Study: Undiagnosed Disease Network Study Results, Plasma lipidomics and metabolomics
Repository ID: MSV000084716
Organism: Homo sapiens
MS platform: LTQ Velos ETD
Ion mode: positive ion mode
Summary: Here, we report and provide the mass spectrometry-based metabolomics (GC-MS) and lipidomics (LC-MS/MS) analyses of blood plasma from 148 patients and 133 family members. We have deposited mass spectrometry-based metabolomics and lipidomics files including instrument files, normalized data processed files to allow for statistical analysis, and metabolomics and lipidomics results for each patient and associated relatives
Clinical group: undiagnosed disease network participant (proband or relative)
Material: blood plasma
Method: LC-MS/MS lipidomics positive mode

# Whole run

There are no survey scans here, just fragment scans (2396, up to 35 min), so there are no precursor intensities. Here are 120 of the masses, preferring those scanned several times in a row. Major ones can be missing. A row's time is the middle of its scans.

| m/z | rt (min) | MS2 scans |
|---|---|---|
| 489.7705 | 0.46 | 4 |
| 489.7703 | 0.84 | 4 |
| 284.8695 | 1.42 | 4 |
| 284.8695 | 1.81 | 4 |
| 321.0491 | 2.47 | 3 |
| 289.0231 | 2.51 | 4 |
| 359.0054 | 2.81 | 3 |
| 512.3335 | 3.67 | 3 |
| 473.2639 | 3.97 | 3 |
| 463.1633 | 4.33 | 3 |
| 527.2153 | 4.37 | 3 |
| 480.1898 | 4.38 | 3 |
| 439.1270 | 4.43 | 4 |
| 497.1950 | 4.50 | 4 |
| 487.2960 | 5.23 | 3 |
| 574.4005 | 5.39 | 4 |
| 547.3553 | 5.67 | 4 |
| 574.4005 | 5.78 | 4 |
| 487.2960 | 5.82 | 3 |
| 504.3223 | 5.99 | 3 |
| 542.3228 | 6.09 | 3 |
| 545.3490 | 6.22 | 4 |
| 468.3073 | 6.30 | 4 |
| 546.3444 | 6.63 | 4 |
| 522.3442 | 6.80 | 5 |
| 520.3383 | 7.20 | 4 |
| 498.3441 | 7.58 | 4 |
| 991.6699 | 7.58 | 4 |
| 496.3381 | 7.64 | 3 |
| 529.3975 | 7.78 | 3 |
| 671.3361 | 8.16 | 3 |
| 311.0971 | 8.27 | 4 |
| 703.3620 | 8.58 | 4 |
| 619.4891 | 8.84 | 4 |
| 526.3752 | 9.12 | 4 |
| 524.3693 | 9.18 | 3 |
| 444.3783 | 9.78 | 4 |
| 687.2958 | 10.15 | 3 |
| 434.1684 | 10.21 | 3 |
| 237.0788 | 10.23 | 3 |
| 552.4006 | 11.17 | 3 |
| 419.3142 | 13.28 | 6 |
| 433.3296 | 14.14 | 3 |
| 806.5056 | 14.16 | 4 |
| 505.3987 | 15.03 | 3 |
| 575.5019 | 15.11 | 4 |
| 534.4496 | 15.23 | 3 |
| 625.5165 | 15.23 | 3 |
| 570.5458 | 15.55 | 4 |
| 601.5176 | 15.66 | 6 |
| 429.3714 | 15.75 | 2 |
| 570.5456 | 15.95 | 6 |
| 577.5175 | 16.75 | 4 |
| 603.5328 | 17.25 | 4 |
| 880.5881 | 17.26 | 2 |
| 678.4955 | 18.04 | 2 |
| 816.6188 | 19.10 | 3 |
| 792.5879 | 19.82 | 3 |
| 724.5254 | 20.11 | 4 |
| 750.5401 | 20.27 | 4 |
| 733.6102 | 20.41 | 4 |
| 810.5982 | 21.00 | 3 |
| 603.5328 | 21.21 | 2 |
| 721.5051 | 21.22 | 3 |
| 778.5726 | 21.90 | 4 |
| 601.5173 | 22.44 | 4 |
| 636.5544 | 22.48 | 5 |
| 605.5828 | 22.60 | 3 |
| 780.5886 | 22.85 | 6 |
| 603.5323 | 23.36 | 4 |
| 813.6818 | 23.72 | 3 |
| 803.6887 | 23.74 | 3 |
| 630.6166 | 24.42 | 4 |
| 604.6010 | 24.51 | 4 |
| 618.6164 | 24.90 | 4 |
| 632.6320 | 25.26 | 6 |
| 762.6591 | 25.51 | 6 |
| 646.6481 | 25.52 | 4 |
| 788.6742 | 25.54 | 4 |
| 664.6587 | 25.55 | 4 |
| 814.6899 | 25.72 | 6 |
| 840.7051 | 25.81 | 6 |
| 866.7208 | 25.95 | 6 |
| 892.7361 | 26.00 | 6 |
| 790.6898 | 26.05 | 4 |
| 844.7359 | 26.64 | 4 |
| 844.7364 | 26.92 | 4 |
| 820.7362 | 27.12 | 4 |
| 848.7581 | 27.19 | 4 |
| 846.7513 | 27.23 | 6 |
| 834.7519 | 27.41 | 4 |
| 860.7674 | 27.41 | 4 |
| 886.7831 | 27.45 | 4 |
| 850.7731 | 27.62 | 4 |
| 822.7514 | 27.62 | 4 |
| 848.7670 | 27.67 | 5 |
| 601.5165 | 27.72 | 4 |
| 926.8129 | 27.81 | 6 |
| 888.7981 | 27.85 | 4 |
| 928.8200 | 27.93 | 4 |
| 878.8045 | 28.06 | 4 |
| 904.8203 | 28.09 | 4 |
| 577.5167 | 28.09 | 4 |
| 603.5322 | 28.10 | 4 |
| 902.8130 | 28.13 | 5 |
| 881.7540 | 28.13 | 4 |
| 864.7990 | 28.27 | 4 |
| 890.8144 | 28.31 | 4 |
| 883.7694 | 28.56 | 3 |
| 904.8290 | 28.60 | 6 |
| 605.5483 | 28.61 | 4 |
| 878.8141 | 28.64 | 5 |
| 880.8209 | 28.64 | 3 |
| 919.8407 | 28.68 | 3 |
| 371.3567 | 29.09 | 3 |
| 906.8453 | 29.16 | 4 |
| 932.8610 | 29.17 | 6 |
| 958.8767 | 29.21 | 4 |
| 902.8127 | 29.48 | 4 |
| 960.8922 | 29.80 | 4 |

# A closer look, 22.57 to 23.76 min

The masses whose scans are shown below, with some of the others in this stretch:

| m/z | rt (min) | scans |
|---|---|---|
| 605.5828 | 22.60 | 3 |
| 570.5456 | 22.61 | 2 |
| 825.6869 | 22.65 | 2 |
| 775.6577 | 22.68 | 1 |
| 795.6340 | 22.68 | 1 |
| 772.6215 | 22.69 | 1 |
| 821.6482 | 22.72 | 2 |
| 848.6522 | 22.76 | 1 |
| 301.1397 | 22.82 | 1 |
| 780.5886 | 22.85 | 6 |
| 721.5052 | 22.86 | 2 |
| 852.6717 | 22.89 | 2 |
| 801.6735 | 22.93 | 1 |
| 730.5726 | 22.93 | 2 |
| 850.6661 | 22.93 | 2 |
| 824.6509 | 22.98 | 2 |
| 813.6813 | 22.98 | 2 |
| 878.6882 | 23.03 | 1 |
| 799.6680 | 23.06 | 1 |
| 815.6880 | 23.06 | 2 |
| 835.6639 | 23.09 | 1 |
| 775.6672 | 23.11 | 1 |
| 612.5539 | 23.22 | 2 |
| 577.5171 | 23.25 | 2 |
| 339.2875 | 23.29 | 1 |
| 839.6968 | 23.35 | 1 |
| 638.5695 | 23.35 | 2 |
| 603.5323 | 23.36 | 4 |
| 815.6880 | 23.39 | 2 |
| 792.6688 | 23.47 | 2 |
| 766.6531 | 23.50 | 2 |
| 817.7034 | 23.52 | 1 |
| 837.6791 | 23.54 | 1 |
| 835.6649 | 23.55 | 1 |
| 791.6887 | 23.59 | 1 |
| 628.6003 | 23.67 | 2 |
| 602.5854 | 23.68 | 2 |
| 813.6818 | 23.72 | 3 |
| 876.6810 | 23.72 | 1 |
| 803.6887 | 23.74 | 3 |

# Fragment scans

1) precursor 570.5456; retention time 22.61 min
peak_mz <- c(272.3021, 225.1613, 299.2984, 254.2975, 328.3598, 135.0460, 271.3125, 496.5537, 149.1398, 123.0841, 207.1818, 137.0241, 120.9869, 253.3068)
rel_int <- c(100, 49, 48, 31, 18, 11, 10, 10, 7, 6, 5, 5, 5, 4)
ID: Best ion formula, uncertain: C35H72NO4+. A better scan would help confirm this. Some main peaks are unassigned, so the spectrum may be mixed.

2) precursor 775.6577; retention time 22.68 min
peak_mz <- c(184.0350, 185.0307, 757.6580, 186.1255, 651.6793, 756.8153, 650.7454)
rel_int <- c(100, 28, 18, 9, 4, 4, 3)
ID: Best ion formula, uncertain: C44H90N2O6P+. What was isolated is the M+2 isotope of that ion.

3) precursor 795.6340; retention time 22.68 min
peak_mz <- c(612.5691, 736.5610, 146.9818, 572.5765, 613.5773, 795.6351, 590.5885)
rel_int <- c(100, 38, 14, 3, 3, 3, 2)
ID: Likely formula C44H89N2O6P ([M+Na]+, ion C44H89N2NaO6P+). (p = 0.78). Likely class: Sphingolipids.
Peaks: 146.9818 C2H5NaO4P+; 736.5610 C41H80NNaO6P+; 795.6351 C44H89N2NaO6P+ (precursor)

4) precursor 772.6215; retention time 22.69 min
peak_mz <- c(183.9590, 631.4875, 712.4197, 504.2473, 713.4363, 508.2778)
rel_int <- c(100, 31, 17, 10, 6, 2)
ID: Best ion formula, uncertain: C44H87NO7P+. A better scan would help confirm this. Some main peaks are unassigned, so the spectrum may be mixed.

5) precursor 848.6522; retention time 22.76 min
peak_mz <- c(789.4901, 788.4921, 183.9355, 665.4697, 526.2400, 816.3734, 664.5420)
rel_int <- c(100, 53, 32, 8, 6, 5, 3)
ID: Best ion formula, uncertain: C50H91NO7P+. A better scan would help confirm this. Some main peaks are unassigned, so the spectrum may be mixed.

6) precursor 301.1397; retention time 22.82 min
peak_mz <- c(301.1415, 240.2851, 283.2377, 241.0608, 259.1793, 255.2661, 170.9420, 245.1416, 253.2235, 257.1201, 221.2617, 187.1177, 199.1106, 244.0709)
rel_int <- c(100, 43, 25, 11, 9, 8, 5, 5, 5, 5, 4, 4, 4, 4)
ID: Best ion formula, uncertain: C16H22NaO4+. A better scan would help confirm this.

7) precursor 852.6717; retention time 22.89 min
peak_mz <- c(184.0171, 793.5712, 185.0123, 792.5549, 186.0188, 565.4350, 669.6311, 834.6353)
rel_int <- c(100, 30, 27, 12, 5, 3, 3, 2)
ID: Best ion formula, uncertain: C50H93NO7P+. What was isolated is the M+2 isotope of that ion.

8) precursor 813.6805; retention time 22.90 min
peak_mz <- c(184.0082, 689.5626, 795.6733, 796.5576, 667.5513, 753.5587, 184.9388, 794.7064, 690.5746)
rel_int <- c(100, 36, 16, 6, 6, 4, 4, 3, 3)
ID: The ion is C47H94N2O6P+. A better scan would help confirm this.

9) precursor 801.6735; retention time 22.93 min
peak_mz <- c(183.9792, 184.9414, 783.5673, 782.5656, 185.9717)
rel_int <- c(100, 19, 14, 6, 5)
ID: Tentatively the lipid SM 41:2;O2 (C46H91N2O6P, [M+H]+). What was isolated is the M+2 isotope of that ion. (p = 0.54)

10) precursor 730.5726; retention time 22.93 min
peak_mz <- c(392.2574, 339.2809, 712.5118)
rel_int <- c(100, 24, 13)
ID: The ion is C41H81NO7P+. A better scan would help confirm this.

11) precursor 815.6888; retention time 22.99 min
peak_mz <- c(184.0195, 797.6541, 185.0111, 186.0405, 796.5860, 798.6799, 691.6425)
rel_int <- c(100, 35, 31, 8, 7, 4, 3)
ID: Best ion formula, uncertain: C47H94N2O6P+. What was isolated is the M+2 isotope of that ion.

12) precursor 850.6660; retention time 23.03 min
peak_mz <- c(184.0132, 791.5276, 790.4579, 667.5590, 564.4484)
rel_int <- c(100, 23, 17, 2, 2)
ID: Probably PC 42:3, C50H94NO8P, as [M+H-H2O]+. A better scan would help confirm this. (p = 0.72)

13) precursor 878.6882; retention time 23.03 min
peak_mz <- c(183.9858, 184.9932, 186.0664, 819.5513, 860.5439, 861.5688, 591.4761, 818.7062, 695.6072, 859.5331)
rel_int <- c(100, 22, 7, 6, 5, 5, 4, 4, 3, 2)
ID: Best ion formula, uncertain: C52H95NO7P+. What was isolated is the M+2 isotope of that ion.

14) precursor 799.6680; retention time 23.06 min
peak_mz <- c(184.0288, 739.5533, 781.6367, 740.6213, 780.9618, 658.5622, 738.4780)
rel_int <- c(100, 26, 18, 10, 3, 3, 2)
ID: Tentatively the lipid SM 41:2;O2 (C46H91N2O6P, [M+H]+). A better scan would help confirm this. (p = 0.62).
Peaks: 184.0288 C8H9O3P+•

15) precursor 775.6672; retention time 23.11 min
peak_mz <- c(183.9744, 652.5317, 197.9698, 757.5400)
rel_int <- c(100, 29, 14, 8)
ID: Best ion formula, uncertain: C44H92N2O6P+. A better scan would help confirm this.

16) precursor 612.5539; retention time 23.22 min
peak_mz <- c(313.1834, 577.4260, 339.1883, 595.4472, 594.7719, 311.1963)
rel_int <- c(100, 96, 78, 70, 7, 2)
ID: Best ion formula, uncertain: C37H74NO5+. A better scan would help confirm this. Some main peaks are unassigned, so the spectrum may be mixed.

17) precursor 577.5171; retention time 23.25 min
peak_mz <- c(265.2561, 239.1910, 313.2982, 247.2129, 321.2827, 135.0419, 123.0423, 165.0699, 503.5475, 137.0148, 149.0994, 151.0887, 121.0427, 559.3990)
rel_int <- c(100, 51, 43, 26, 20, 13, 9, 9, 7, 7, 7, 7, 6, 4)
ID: Best ion formula, uncertain: C37H69O4+. A better scan would help confirm this. Some main peaks are unassigned, so the spectrum may be mixed.

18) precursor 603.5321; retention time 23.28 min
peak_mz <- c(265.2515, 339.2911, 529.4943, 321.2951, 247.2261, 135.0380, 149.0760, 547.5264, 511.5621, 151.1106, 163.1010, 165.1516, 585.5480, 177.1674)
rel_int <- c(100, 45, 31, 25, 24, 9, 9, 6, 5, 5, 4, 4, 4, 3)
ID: Best ion formula, uncertain: C39H71O4+. (p = 0.83).
Peaks: 151.1106 C10H15O+; 247.2261 C14H31O3+; 265.2515 C18H33O+

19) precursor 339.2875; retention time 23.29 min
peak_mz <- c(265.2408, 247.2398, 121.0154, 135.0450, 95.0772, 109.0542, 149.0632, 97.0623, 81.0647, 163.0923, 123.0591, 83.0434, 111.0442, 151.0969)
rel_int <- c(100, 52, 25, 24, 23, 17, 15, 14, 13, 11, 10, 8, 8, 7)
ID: Best ion formula, uncertain: C21H39O3+. A better scan would help confirm this. Some main peaks are unassigned, so the spectrum may be mixed.

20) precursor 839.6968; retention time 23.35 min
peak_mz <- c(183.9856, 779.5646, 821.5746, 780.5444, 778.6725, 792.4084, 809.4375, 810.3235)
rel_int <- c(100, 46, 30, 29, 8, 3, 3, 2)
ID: Best ion formula, uncertain: C49H96N2O6P+. A better scan would help confirm this. Some main peaks are unassigned, so the spectrum may be mixed.

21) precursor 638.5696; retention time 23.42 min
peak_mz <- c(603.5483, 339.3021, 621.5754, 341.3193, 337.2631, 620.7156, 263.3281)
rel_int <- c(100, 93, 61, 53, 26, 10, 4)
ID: The ion is C39H76NO5+. A better scan would help confirm this.

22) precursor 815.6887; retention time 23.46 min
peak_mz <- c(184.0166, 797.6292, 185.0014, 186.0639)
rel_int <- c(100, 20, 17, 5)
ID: Best ion formula, uncertain: C47H94N2O6P+. What was isolated is the M+2 isotope of that ion.

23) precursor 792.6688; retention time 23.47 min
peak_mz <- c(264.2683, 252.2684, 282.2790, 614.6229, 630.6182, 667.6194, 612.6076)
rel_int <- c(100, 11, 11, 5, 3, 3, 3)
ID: Probably HexCer 42:2;O2, C48H91NO8, as [M+H-H2O]+. (p = 0.82).
Peaks: 252.2684 C17H34N+; 264.2683 C18H34N+; 282.2790 C18H36NO+; 614.6229 C42H80NO+

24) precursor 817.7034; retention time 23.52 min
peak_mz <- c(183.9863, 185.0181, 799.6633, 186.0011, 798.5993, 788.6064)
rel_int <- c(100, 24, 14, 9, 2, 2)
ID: Best ion formula, uncertain: C47H96N2O6P+. What was isolated is the M+2 isotope of that ion.

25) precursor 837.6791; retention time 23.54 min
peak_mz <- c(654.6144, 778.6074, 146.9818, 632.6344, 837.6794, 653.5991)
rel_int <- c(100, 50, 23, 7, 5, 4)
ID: Probably SM 42:1;O2, C47H95N2O6P, as [M+Na]+. (p = 0.83).
Peaks: 146.9818 C2H5NaO4P+; 632.6344 C42H82NO2+; 654.6144 C42H81NNaO2+; 778.6074 C44H86NNaO6P+; 837.6794 C47H95N2NaO6P+ (precursor)

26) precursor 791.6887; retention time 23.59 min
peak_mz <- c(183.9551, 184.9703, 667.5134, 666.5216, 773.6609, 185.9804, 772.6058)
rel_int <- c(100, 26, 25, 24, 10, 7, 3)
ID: Best ion formula, uncertain: C45H94N2O6P+. What was isolated is the M+2 isotope of that ion.

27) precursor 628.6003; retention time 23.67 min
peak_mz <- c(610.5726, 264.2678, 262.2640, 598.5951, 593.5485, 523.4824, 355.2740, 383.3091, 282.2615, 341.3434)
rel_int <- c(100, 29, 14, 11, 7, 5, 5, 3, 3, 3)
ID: The ion is C42H78NO2+. A better scan would help confirm this.

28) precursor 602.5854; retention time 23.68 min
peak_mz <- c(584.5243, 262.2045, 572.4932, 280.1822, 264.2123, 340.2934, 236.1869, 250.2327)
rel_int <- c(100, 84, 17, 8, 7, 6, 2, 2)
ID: The ion is C40H76NO2+. A better scan would help confirm this. Some main peaks are unassigned, so the spectrum may be mixed.

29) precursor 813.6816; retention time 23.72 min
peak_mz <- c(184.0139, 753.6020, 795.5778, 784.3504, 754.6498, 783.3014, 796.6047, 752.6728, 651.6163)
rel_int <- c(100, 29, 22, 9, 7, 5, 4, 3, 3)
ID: Best ion formula, uncertain: C47H94N2O6P+. A better scan would help confirm this. (p = 0.69).
Peaks: 753.6020 C44H84NO6P+•

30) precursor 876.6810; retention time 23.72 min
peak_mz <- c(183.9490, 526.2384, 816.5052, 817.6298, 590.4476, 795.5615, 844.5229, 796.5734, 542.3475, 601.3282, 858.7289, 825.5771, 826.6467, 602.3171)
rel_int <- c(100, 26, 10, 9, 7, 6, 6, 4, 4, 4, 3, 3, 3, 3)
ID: Best ion formula, uncertain: C52H95NO7P+. A better scan would help confirm this. Some main peaks are unassigned, so the spectrum may be mixed.

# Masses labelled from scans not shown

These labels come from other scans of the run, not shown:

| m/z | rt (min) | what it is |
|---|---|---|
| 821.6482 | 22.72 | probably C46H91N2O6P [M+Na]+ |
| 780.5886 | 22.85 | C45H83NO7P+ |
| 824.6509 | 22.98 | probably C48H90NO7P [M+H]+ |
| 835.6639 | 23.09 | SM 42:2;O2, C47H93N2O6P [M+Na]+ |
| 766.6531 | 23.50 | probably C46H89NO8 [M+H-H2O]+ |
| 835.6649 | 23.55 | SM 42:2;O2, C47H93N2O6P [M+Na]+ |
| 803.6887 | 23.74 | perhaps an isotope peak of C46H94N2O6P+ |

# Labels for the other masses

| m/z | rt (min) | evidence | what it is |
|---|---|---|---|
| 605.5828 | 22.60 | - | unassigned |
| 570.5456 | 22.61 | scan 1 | tentatively C35H72NO4+ (the spectrum may be mixed) |
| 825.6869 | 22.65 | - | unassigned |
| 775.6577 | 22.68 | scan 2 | perhaps an isotope peak of C44H90N2O6P+ |
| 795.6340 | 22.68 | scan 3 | probably C44H89N2O6P [M+Na]+ |
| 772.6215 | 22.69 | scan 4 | tentatively C44H87NO7P+ (the spectrum may be mixed) |
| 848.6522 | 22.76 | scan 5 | tentatively C50H91NO7P+ (the spectrum may be mixed) |
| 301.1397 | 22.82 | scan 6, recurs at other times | tentatively C16H22NaO4+ (perhaps background, or a peak's tail) |
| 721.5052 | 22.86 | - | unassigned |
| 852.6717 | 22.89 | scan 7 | perhaps an isotope peak of C50H93NO7P+ |
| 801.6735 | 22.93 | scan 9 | perhaps an isotope peak of C46H92N2O6P+ |
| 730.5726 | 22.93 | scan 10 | probably C41H81NO7P+ |
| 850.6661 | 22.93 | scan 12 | likely PC 42:3, C50H94NO8P [M+H-H2O]+ |
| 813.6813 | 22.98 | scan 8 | probably C47H94N2O6P+ |
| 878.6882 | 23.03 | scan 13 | perhaps an isotope peak of C52H95NO7P+ |
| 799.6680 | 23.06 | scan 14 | tentatively SM 41:2;O2, C46H91N2O6P [M+H]+ |
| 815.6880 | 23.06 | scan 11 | perhaps an isotope peak of C47H94N2O6P+ |
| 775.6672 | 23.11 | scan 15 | tentatively C44H92N2O6P+ |
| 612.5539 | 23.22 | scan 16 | tentatively C37H74NO5+ (the spectrum may be mixed) |
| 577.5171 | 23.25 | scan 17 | tentatively C37H69O4+ (the spectrum may be mixed) |
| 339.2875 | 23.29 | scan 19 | tentatively C21H39O3+ (the spectrum may be mixed) |
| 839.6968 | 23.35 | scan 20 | tentatively C49H96N2O6P+ (the spectrum may be mixed) |
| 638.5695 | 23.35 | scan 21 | probably C39H76NO5+ |
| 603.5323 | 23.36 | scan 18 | tentatively C39H71O4+ |
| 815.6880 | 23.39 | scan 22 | perhaps an isotope peak of C47H94N2O6P+ |
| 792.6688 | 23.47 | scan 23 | likely HexCer 42:2;O2, C48H91NO8 [M+H-H2O]+ |
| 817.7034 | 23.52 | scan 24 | perhaps an isotope peak of C47H96N2O6P+ |
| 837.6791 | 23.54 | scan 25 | likely SM 42:1;O2, C47H95N2O6P [M+Na]+ |
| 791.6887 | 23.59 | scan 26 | perhaps an isotope peak of C45H94N2O6P+ |
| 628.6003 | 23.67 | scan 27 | probably C42H78NO2+ |
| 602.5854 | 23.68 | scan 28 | probably C40H76NO2+ (the spectrum may be mixed) |
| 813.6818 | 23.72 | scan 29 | tentatively C47H94N2O6P+ |
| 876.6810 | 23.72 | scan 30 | tentatively C52H95NO7P+ (the spectrum may be mixed) |